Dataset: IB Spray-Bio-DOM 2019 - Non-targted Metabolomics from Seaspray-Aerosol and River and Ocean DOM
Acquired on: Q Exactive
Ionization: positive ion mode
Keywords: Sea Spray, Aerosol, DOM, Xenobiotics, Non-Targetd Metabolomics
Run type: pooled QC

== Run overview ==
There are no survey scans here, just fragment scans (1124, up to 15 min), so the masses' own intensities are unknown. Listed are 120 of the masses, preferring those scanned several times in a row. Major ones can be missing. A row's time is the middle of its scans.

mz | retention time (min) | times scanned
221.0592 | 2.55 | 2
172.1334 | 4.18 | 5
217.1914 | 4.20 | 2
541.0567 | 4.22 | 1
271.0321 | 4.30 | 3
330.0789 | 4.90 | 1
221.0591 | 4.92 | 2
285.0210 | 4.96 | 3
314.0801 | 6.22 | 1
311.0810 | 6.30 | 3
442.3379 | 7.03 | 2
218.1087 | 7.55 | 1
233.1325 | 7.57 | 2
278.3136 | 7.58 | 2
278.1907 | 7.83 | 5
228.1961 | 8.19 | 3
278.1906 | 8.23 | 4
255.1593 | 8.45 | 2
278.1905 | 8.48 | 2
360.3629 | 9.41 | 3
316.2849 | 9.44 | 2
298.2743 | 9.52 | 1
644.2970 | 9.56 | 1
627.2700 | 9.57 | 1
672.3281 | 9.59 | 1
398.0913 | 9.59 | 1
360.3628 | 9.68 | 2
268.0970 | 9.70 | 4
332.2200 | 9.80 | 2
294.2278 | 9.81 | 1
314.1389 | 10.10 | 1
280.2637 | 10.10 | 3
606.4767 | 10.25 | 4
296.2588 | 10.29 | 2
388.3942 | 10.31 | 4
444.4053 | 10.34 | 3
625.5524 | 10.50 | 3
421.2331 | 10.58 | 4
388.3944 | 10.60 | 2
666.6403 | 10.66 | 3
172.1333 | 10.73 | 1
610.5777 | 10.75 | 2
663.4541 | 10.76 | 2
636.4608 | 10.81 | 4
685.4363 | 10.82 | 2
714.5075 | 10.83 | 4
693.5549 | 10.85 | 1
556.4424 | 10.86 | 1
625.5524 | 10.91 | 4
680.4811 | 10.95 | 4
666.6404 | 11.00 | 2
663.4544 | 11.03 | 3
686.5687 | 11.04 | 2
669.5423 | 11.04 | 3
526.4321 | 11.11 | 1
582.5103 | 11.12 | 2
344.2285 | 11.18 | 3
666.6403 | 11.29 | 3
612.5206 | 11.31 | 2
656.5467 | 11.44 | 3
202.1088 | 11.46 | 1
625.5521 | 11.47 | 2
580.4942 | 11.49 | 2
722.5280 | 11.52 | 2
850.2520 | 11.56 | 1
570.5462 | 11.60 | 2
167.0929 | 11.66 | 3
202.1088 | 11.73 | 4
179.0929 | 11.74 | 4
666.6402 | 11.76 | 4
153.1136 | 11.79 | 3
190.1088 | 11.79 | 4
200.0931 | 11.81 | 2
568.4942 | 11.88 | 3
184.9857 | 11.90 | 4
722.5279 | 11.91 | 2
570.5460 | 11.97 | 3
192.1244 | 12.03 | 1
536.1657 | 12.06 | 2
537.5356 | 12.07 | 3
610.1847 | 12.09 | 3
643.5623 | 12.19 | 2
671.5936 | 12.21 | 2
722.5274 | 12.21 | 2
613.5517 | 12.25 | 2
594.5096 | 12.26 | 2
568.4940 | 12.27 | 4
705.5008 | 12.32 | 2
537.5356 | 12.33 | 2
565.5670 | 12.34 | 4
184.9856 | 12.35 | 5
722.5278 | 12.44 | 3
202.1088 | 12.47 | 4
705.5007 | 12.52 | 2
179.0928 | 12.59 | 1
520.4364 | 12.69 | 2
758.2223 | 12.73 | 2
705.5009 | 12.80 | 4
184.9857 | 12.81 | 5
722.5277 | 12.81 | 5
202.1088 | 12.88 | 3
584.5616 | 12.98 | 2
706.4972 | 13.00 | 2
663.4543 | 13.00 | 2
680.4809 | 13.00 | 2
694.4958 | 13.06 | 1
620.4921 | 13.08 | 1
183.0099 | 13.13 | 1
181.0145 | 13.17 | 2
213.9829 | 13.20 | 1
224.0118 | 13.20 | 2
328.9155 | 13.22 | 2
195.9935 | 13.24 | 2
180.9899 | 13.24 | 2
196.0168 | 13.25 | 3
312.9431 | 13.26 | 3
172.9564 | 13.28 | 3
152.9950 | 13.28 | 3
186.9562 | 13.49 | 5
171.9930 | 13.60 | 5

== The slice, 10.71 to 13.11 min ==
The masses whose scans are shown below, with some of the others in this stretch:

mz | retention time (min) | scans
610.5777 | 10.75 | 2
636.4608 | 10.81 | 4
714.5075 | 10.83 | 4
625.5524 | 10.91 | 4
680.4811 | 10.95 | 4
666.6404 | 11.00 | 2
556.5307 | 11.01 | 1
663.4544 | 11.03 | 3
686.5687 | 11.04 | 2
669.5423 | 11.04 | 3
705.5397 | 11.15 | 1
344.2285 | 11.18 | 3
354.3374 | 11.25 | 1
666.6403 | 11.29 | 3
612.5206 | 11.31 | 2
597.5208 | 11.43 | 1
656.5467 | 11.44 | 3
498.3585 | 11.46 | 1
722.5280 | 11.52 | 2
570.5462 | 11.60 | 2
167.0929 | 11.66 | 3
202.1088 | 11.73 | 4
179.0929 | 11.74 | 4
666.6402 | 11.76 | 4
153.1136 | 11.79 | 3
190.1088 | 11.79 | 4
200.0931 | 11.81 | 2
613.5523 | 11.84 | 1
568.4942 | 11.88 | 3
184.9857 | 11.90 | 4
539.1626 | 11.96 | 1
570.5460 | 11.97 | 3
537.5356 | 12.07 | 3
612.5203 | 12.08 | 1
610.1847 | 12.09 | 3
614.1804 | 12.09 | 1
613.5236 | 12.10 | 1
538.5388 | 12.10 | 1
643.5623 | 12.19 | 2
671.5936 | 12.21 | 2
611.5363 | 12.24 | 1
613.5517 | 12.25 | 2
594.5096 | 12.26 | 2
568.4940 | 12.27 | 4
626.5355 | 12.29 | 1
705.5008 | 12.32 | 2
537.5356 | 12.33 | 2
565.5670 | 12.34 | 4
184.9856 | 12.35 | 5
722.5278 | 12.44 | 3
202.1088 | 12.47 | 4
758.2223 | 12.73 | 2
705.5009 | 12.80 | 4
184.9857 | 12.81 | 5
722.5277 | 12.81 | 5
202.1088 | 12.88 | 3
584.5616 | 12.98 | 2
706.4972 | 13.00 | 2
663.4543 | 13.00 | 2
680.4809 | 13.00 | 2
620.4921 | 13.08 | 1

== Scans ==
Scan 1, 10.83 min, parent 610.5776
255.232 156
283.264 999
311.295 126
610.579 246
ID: Ion formula C38H76NO4+; adduct and structure open.
Peaks: m/z 610.579 precursor; m/z 311.295 C20H39O2+; m/z 283.264 C18H35O2+; m/z 255.232 C16H31O2+

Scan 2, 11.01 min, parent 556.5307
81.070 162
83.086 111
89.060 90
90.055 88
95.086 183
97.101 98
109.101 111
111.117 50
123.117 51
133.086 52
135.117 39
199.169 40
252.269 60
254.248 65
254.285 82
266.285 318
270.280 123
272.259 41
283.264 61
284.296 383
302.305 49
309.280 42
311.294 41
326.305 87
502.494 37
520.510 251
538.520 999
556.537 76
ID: A weak lead: Cer 34:0;O3, C34H69NO4, [M+H]+.
Peaks: m/z 556.537 precursor; m/z 538.520 C34H68NO3+ (H2O lost); m/z 520.510 C34H66NO2+ (2 H2O lost); m/z 326.305 C20H40NO2+; m/z 311.294 C20H39O2+; m/z 302.305 C18H40NO2+; m/z 284.296 C18H38NO+; m/z 283.264 C18H35O2+; m/z 272.259 C16H34NO2+; m/z 270.280 C17H36NO+; m/z 266.285 C18H36N+; m/z 254.285 C17H36N+; m/z 254.248 C16H32NO+; m/z 252.269 C17H34N+; m/z 199.169 C12H23O2+; m/z 123.117 C9H15+; m/z 111.117 C8H15+; m/z 109.101 C8H13+; m/z 97.101 C7H13+; m/z 95.086 C7H11+; m/z 90.055 C3H8NO2+; m/z 83.086 C6H11+; m/z 81.070 C6H9+

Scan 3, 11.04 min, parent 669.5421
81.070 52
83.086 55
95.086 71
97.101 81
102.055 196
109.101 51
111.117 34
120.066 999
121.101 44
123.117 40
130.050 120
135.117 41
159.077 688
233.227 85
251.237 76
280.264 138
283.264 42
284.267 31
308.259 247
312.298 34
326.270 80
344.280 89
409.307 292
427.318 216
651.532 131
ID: [M+H]+ of C38H72N2O7; a weak lead is CC(C)CCCCCCCCCCCC(=O)OC(CCCCCCCCCCCC(C)C)CC(=O)NCC(=O)NC(C(=O)O)C(C)O or something close to it. Likely class: Carboxylic acids and derivatives.
Chance of each structure for C38H72N2O7 [M+H]+: CC(C)CCCCCCCCCCCC(=O)OC(CCCCCCCCCCCC(C)C)CC(=O)NCC(=O)NC(C(=O)O)C(C)O 16%; something else 84%
Peaks: m/z 651.532 C38H71N2O6+ (H2O lost); m/z 427.318 C23H43N2O5+; m/z 409.307 C23H41N2O4+; m/z 344.280 C19H38NO4+; m/z 326.270 C19H36NO3+; m/z 308.259 C19H34NO2+; m/z 283.264 C18H35O2+; m/z 280.264 C18H34NO+; m/z 251.237 C17H31O+; m/z 233.227 C17H29+; m/z 159.077 C6H11N2O3+; m/z 135.117 C10H15+; m/z 130.050 C5H8NO3+; m/z 121.101 C9H13+; m/z 120.066 C4H10NO3+; m/z 109.101 C8H13+; m/z 102.055 C4H8NO2+; m/z 97.101 C7H13+; m/z 95.086 C7H11+; m/z 83.086 C6H11+; m/z 81.070 C6H9+

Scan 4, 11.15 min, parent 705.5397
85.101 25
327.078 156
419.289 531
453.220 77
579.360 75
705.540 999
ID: Ranked ion formulas (unconfirmed): C39H74N2NaO7+, score 0.14.

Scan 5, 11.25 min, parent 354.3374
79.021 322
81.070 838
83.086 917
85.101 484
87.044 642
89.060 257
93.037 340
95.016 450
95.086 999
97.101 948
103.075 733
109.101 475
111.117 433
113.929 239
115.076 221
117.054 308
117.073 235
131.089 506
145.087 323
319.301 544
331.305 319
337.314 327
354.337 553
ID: Ion formula probably C22H44NO2+.
Peaks: m/z 354.337 precursor; m/z 115.076 C6H11O2+; m/z 111.117 C8H15+; m/z 109.101 C8H13+; m/z 103.075 C5H11O2+; m/z 97.101 C7H13+; m/z 95.086 C7H11+; m/z 87.044 C4H7O2+; m/z 85.101 C6H13+; m/z 83.086 C6H11+; m/z 81.070 C6H9+

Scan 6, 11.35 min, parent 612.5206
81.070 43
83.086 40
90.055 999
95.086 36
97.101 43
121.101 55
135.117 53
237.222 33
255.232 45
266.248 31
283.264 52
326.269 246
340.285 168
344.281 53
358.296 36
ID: Ion formula probably C36H70NO6+.
Peaks: m/z 344.281 C19H38NO4+; m/z 340.285 C20H38NO3+; m/z 326.269 C19H36NO3+; m/z 283.264 C18H35O2+; m/z 255.232 C16H31O2+; m/z 135.117 C10H15+; m/z 121.101 C9H13+; m/z 97.101 C7H13+; m/z 90.055 C3H8NO2+; m/z 83.086 C6H11+; m/z 81.070 C6H9+

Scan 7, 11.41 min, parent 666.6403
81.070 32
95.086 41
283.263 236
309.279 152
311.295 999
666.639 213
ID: Ion formula probably C42H84NO4+.
Peaks: m/z 666.639 precursor; m/z 311.295 C20H39O2+; m/z 309.279 C20H37O2+; m/z 283.263 C18H35O2+; m/z 95.086 C7H11+

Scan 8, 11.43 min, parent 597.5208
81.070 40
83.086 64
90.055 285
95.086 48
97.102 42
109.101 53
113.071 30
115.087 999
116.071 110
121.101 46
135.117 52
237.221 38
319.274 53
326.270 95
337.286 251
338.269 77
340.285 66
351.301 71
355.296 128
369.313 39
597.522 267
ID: Ion C35H69N2O5+, likely [M+H]+ of C35H68N2O5; structure open.
Chance of each structure for C35H68N2O5 [M+H]+: CCCCCCCCCCCCC(CC(=O)NC(CCCN)C(=O)O)OC(=O)CCCCCCCCCCCC(C)C (in silico) 7%; CC(C)CCCCCCCCCCCC(=O)OC(CCCCCCCCCC(C)C)CC(=O)NC(CCCN)C(=O)O (in silico) 5%; something else 88%
Peaks: m/z 597.522 precursor; m/z 355.296 C20H39N2O3+; m/z 351.301 C21H39N2O2+; m/z 340.285 C20H38NO3+; m/z 338.269 C20H36NO3+; m/z 337.286 C20H37N2O2+; m/z 326.270 C19H36NO3+; m/z 319.274 C20H35N2O+; m/z 135.117 C10H15+; m/z 121.101 C9H13+; m/z 116.071 C5H10NO2+; m/z 115.087 C5H11N2O+; m/z 109.101 C8H13+; m/z 97.102 C7H13+; m/z 95.086 C7H11+; m/z 90.055 C3H8NO2+; m/z 83.086 C6H11+

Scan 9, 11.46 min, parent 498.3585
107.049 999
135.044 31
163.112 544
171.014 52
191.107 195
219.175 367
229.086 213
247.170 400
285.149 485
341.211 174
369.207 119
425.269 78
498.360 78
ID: Ion C31H48NO4+, likely [M+NH4]+ of C31H44O4; structure open.
Peaks: m/z 498.360 precursor; m/z 425.269 C27H37O4+ (C4H11N lost); m/z 369.207 C23H29O4+ (C8H19N lost); m/z 341.211 C22H29O3+ (C9H19NO lost); m/z 285.149 C18H21O3+; m/z 247.170 C16H23O2+; m/z 229.086 C14H13O3+; m/z 219.175 C15H23O+; m/z 191.107 C12H15O2+; m/z 163.112 C11H15O+; m/z 107.049 C7H7O+

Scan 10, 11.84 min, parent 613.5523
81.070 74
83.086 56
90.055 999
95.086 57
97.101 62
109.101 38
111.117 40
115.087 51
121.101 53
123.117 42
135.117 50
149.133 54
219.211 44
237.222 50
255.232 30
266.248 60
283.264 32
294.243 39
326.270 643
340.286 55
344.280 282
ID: [M+NH4]+ of C36H69NO5; a weak lead is 2-(3-hexadecanoyloxyoctadecanoylamino)acetic acid, CCCCCCCCCCCCCCCC(=O)OC(CCCCCCCCCCCCCCC)CC(=O)NCC(=O)O or something close to it.
Peaks: m/z 344.280 C19H38NO4+; m/z 340.286 C20H38NO3+; m/z 326.270 C19H36NO3+; m/z 266.248 C17H32NO+; m/z 237.222 C16H29O+; m/z 219.211 C16H27+; m/z 149.133 C11H17+; m/z 135.117 C10H15+; m/z 123.117 C9H15+; m/z 121.101 C9H13+; m/z 115.087 C5H11N2O+; m/z 111.117 C8H15+; m/z 97.101 C7H13+; m/z 95.086 C7H11+; m/z 90.055 C3H8NO2+; m/z 83.086 C6H11+; m/z 81.070 C6H9+

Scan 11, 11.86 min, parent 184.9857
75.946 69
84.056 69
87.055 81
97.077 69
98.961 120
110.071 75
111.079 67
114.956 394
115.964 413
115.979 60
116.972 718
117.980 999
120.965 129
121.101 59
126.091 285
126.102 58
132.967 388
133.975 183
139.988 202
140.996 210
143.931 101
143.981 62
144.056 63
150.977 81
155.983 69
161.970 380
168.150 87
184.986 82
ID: Likely inorganic or metal-containing ion.

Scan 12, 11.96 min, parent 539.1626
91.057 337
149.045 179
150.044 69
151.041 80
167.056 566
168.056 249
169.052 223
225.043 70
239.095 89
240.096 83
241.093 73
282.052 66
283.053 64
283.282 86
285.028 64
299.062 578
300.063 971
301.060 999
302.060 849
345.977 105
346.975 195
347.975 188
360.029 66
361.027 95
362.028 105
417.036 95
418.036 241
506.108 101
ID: Fragments with one fitting formula: 168.056 C10H6N3+, 149.045 C5H9O5+.

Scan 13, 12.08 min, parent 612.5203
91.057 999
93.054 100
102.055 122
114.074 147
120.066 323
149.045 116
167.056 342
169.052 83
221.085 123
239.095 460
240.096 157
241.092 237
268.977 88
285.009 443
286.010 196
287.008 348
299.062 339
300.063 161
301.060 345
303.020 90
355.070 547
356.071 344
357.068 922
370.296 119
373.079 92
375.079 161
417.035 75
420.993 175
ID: Fragments with one fitting formula: 149.045 C5H9O5+, 120.066 C4H10NO3+, 102.055 C4H8NO2+, 93.054 C3H9O3+.

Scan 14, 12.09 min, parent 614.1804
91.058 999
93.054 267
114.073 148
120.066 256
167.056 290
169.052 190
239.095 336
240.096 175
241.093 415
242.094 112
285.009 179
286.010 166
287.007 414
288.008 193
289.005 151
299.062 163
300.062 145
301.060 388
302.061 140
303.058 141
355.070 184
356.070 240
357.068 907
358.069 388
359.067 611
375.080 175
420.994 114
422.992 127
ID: Fragments with one fitting formula: 120.066 C4H10NO3+, 93.054 C3H9O3+.

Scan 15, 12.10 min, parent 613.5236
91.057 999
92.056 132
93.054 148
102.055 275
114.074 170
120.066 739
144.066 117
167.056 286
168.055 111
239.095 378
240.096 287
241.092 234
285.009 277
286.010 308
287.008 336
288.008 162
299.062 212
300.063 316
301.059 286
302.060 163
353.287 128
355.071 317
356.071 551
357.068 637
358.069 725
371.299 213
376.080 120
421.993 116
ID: Fragments with one fitting formula: 144.066 C6H10NO3+, 120.066 C4H10NO3+, 102.055 C4H8NO2+, 93.054 C3H9O3+.

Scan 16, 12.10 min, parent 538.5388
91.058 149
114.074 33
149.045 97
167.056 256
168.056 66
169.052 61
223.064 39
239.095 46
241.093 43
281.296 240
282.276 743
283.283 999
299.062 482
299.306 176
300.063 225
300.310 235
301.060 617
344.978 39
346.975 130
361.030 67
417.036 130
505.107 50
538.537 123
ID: Ion formula C34H69N2O2+; adduct and structure open. What was isolated is the M+1 isotope of that ion.

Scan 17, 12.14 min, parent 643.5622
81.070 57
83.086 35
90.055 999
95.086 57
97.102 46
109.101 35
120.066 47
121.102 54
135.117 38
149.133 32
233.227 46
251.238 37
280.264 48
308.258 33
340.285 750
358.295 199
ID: Ion formula probably C37H75N2O6+.
Peaks: m/z 358.295 C20H40NO4+; m/z 340.285 C20H38NO3+; m/z 280.264 C18H34NO+; m/z 233.227 C17H29+; m/z 121.102 C9H13+; m/z 120.066 C4H10NO3+; m/z 97.102 C7H13+; m/z 95.086 C7H11+; m/z 90.055 C3H8NO2+; m/z 81.070 C6H9+

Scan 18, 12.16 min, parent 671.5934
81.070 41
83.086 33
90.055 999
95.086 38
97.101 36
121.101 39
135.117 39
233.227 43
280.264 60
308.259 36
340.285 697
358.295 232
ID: Ranked ion formulas (unconfirmed): C39H79N2O6+, score 0.70. If C39H79N2O6+: fragments: 358.295 C20H40NO4+, 340.285 C20H38NO3+, 280.264 C18H34NO+, 233.227 C17H29+, 90.055 C3H8NO2+, 81.070 C6H9+.

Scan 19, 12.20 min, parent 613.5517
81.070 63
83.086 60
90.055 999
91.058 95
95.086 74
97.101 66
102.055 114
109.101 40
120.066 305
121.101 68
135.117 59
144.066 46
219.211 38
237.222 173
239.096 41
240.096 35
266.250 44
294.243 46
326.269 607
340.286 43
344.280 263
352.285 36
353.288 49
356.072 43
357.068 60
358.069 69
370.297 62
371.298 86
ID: [M+NH4]+ of C36H69NO5; a weak lead is 2-(3-hexadecanoyloxyoctadecanoylamino)acetic acid, CCCCCCCCCCCCCCCC(=O)OC(CCCCCCCCCCCCCCC)CC(=O)NCC(=O)O or something close to it.
Peaks: m/z 370.297 C21H40NO4+; m/z 344.280 C19H38NO4+; m/z 326.269 C19H36NO3+; m/z 294.243 C18H32NO2+; m/z 237.222 C16H29O+; m/z 144.066 C6H10NO3+; m/z 135.117 C10H15+; m/z 121.101 C9H13+; m/z 120.066 C4H10NO3+; m/z 102.055 C4H8NO2+; m/z 97.101 C7H13+; m/z 95.086 C7H11+; m/z 90.055 C3H8NO2+; m/z 83.086 C6H11+; m/z 81.070 C6H9+

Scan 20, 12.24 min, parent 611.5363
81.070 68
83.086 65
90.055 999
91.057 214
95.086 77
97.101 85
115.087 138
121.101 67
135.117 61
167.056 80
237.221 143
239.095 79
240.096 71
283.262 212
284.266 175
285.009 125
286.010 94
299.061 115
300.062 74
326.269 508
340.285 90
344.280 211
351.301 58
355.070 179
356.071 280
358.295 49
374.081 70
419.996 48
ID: Ion formula probably C36H71N2O5+.
Peaks: m/z 358.295 C20H40NO4+; m/z 351.301 C21H39N2O2+; m/z 344.280 C19H38NO4+; m/z 340.285 C20H38NO3+; m/z 326.269 C19H36NO3+; m/z 237.221 C16H29O+; m/z 135.117 C10H15+; m/z 121.101 C9H13+; m/z 115.087 C5H11N2O+; m/z 97.101 C7H13+; m/z 95.086 C7H11+; m/z 90.055 C3H8NO2+; m/z 83.086 C6H11+; m/z 81.070 C6H9+

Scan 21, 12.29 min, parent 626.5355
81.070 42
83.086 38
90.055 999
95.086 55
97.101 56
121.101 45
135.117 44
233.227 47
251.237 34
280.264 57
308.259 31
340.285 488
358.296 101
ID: Ion C37H72NO6+, likely [M+H]+ of C37H71NO6; structure open.
Chance of each structure for C37H71NO6 [M+H]+: COC(=O)CNC(=O)CC(CCCCCCCCCCCC(C)C)OC(=O)CC(O)CCCCCCCCCCCC(C)C (in silico) 22%; something else 78%
Peaks: m/z 358.296 C20H40NO4+; m/z 340.285 C20H38NO3+; m/z 280.264 C18H34NO+; m/z 233.227 C17H29+; m/z 135.117 C10H15+; m/z 121.101 C9H13+; m/z 97.101 C7H13+; m/z 95.086 C7H11+; m/z 90.055 C3H8NO2+; m/z 81.070 C6H9+

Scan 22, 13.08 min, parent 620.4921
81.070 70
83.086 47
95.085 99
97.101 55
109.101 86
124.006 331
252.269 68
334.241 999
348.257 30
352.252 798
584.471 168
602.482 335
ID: [M+H]+ of C34H69NO6S; a weak lead is Sulfobacin A, CC(C)CCCCCCCCCCCC(O)CC(=O)NC(CS(=O)(=O)O)C(O)CCCCCCCCCCCC(C)C or something close to it.
Chance of each structure for C34H69NO6S [M+H]+: Sulfobacin A, CC(C)CCCCCCCCCCCC(O)CC(=O)NC(CS(=O)(=O)O)C(O)CCCCCCCCCCCC(C)C 33%; CCCCCCCCCCCCCCCC(O)C(=O)NC(CS(=O)(=O)O)C(O)CCCCCCCCCCCCCC 9%; something else 58%
Peaks: m/z 602.482 C34H68NO5S+ (H2O lost); m/z 584.471 C34H66NO4S+ (2 H2O lost); m/z 352.252 C17H38NO4S+; m/z 334.241 C17H36NO3S+; m/z 252.269 C17H34N+; m/z 124.006 C2H6NO3S+; m/z 109.101 C8H13+; m/z 97.101 C7H13+; m/z 95.085 C7H11+; m/z 83.086 C6H11+; m/z 81.070 C6H9+

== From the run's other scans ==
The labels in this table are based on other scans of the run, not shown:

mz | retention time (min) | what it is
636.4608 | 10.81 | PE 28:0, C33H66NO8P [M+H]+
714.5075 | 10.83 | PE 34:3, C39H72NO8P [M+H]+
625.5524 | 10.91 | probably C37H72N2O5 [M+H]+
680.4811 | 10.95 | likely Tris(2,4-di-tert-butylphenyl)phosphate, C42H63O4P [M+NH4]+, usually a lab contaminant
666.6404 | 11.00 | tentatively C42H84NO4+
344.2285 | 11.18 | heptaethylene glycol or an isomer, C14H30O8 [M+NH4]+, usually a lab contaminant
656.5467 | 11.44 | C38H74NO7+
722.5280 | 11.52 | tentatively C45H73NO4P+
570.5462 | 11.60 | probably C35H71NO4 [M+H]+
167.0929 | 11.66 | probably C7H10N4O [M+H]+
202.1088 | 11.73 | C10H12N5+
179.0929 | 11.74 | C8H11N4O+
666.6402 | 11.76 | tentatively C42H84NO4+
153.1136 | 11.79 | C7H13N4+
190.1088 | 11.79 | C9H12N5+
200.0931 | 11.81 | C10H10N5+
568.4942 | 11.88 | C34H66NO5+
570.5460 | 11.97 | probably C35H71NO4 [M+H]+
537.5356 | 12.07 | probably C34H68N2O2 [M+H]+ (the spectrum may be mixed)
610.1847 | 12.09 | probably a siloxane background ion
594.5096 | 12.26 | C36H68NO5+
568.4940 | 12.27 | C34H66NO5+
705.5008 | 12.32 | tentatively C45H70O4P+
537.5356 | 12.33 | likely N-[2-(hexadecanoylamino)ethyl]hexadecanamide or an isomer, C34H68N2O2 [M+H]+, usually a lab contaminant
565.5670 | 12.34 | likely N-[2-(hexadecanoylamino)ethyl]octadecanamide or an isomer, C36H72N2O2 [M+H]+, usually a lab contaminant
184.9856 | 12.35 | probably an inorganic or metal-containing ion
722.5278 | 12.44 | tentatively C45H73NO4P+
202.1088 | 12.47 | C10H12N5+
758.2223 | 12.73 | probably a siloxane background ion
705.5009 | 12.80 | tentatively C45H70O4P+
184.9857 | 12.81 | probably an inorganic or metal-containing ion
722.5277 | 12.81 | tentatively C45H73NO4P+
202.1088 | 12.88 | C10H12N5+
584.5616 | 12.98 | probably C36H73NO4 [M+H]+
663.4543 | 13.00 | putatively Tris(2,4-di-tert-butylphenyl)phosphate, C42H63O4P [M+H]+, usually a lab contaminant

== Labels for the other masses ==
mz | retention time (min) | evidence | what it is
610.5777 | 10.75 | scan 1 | C38H76NO4+
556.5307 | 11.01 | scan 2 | tentatively Cer 34:0;O3, C34H69NO4 [M+H]+
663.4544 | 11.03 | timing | probably [M+H]+ of the molecule that gives 680.4811 (likely Tris(2,4-di-tert-butylphenyl)phosphate), usually a lab contaminant
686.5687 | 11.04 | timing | probably [M+NH4]+ of the molecule that gives 669.5423 (C38H72N2O7)
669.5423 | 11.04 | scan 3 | tentatively CC(C)CCCCCCCCCCCC(=O)OC(CCCCCCCCCCCC(C)C)CC(=O)NCC(=O)NC(C(=O)O)C(C)O or an isomer, C38H72N2O7 [M+H]+
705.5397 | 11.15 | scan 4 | unknown
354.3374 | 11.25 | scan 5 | tentatively C22H44NO2+
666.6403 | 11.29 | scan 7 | tentatively C42H84NO4+
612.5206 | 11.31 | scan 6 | tentatively C36H70NO6+
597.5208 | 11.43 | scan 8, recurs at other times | probably C35H68N2O5 [M+H]+ (perhaps background, or a peak's tail)
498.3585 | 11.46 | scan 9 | probably C31H44O4 [M+NH4]+
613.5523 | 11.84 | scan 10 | tentatively 2-(3-hexadecanoyloxyoctadecanoylamino)acetic acid or an isomer, C36H69NO5 [M+NH4]+
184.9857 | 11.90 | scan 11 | probably an inorganic or metal-containing ion
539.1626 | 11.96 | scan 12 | unknown
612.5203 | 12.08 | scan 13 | unknown
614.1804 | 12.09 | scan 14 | unknown
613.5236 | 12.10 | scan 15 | unknown
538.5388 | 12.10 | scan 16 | perhaps an isotope peak of C34H69N2O2+
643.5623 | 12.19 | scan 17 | tentatively C37H75N2O6+
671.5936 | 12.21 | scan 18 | unknown
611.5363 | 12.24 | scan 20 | tentatively C36H71N2O5+
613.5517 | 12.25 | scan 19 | tentatively 2-(3-hexadecanoyloxyoctadecanoylamino)acetic acid or an isomer, C36H69NO5 [M+NH4]+
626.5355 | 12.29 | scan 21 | probably C37H71NO6 [M+H]+
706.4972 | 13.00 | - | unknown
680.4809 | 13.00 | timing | probably [M+NH4]+ of the molecule that gives 663.4543 (putatively Tris(2,4-di-tert-butylphenyl)phosphate), usually a lab contaminant
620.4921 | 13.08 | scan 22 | tentatively Sulfobacin A or an isomer, C34H69NO6S [M+H]+

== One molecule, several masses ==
- At 10.95 min, 2 masses probably come from one molecule, likely Tris(2,4-di-tert-butylphenyl)phosphate (C42H63O4P), usually a lab contaminant: 680.4811 [M+NH4]+ and 663.4544 [M+H]+.
- At 11.04 min, 2 masses probably come from one molecule, tentatively CC(C)CCCCCCCCCCCC(=O)OC(CCCCCCCCCCCC(C)C)CC(=O)NCC(=O)NC(C(=O)O)C(C)O or an isomer (C38H72N2O7): 669.5423 [M+H]+ and 686.5687 [M+NH4]+.
- At 13.00 min, 2 masses probably come from one molecule, putatively Tris(2,4-di-tert-butylphenyl)phosphate (C42H63O4P), usually a lab contaminant: 663.4543 [M+H]+ and 680.4809 [M+NH4]+.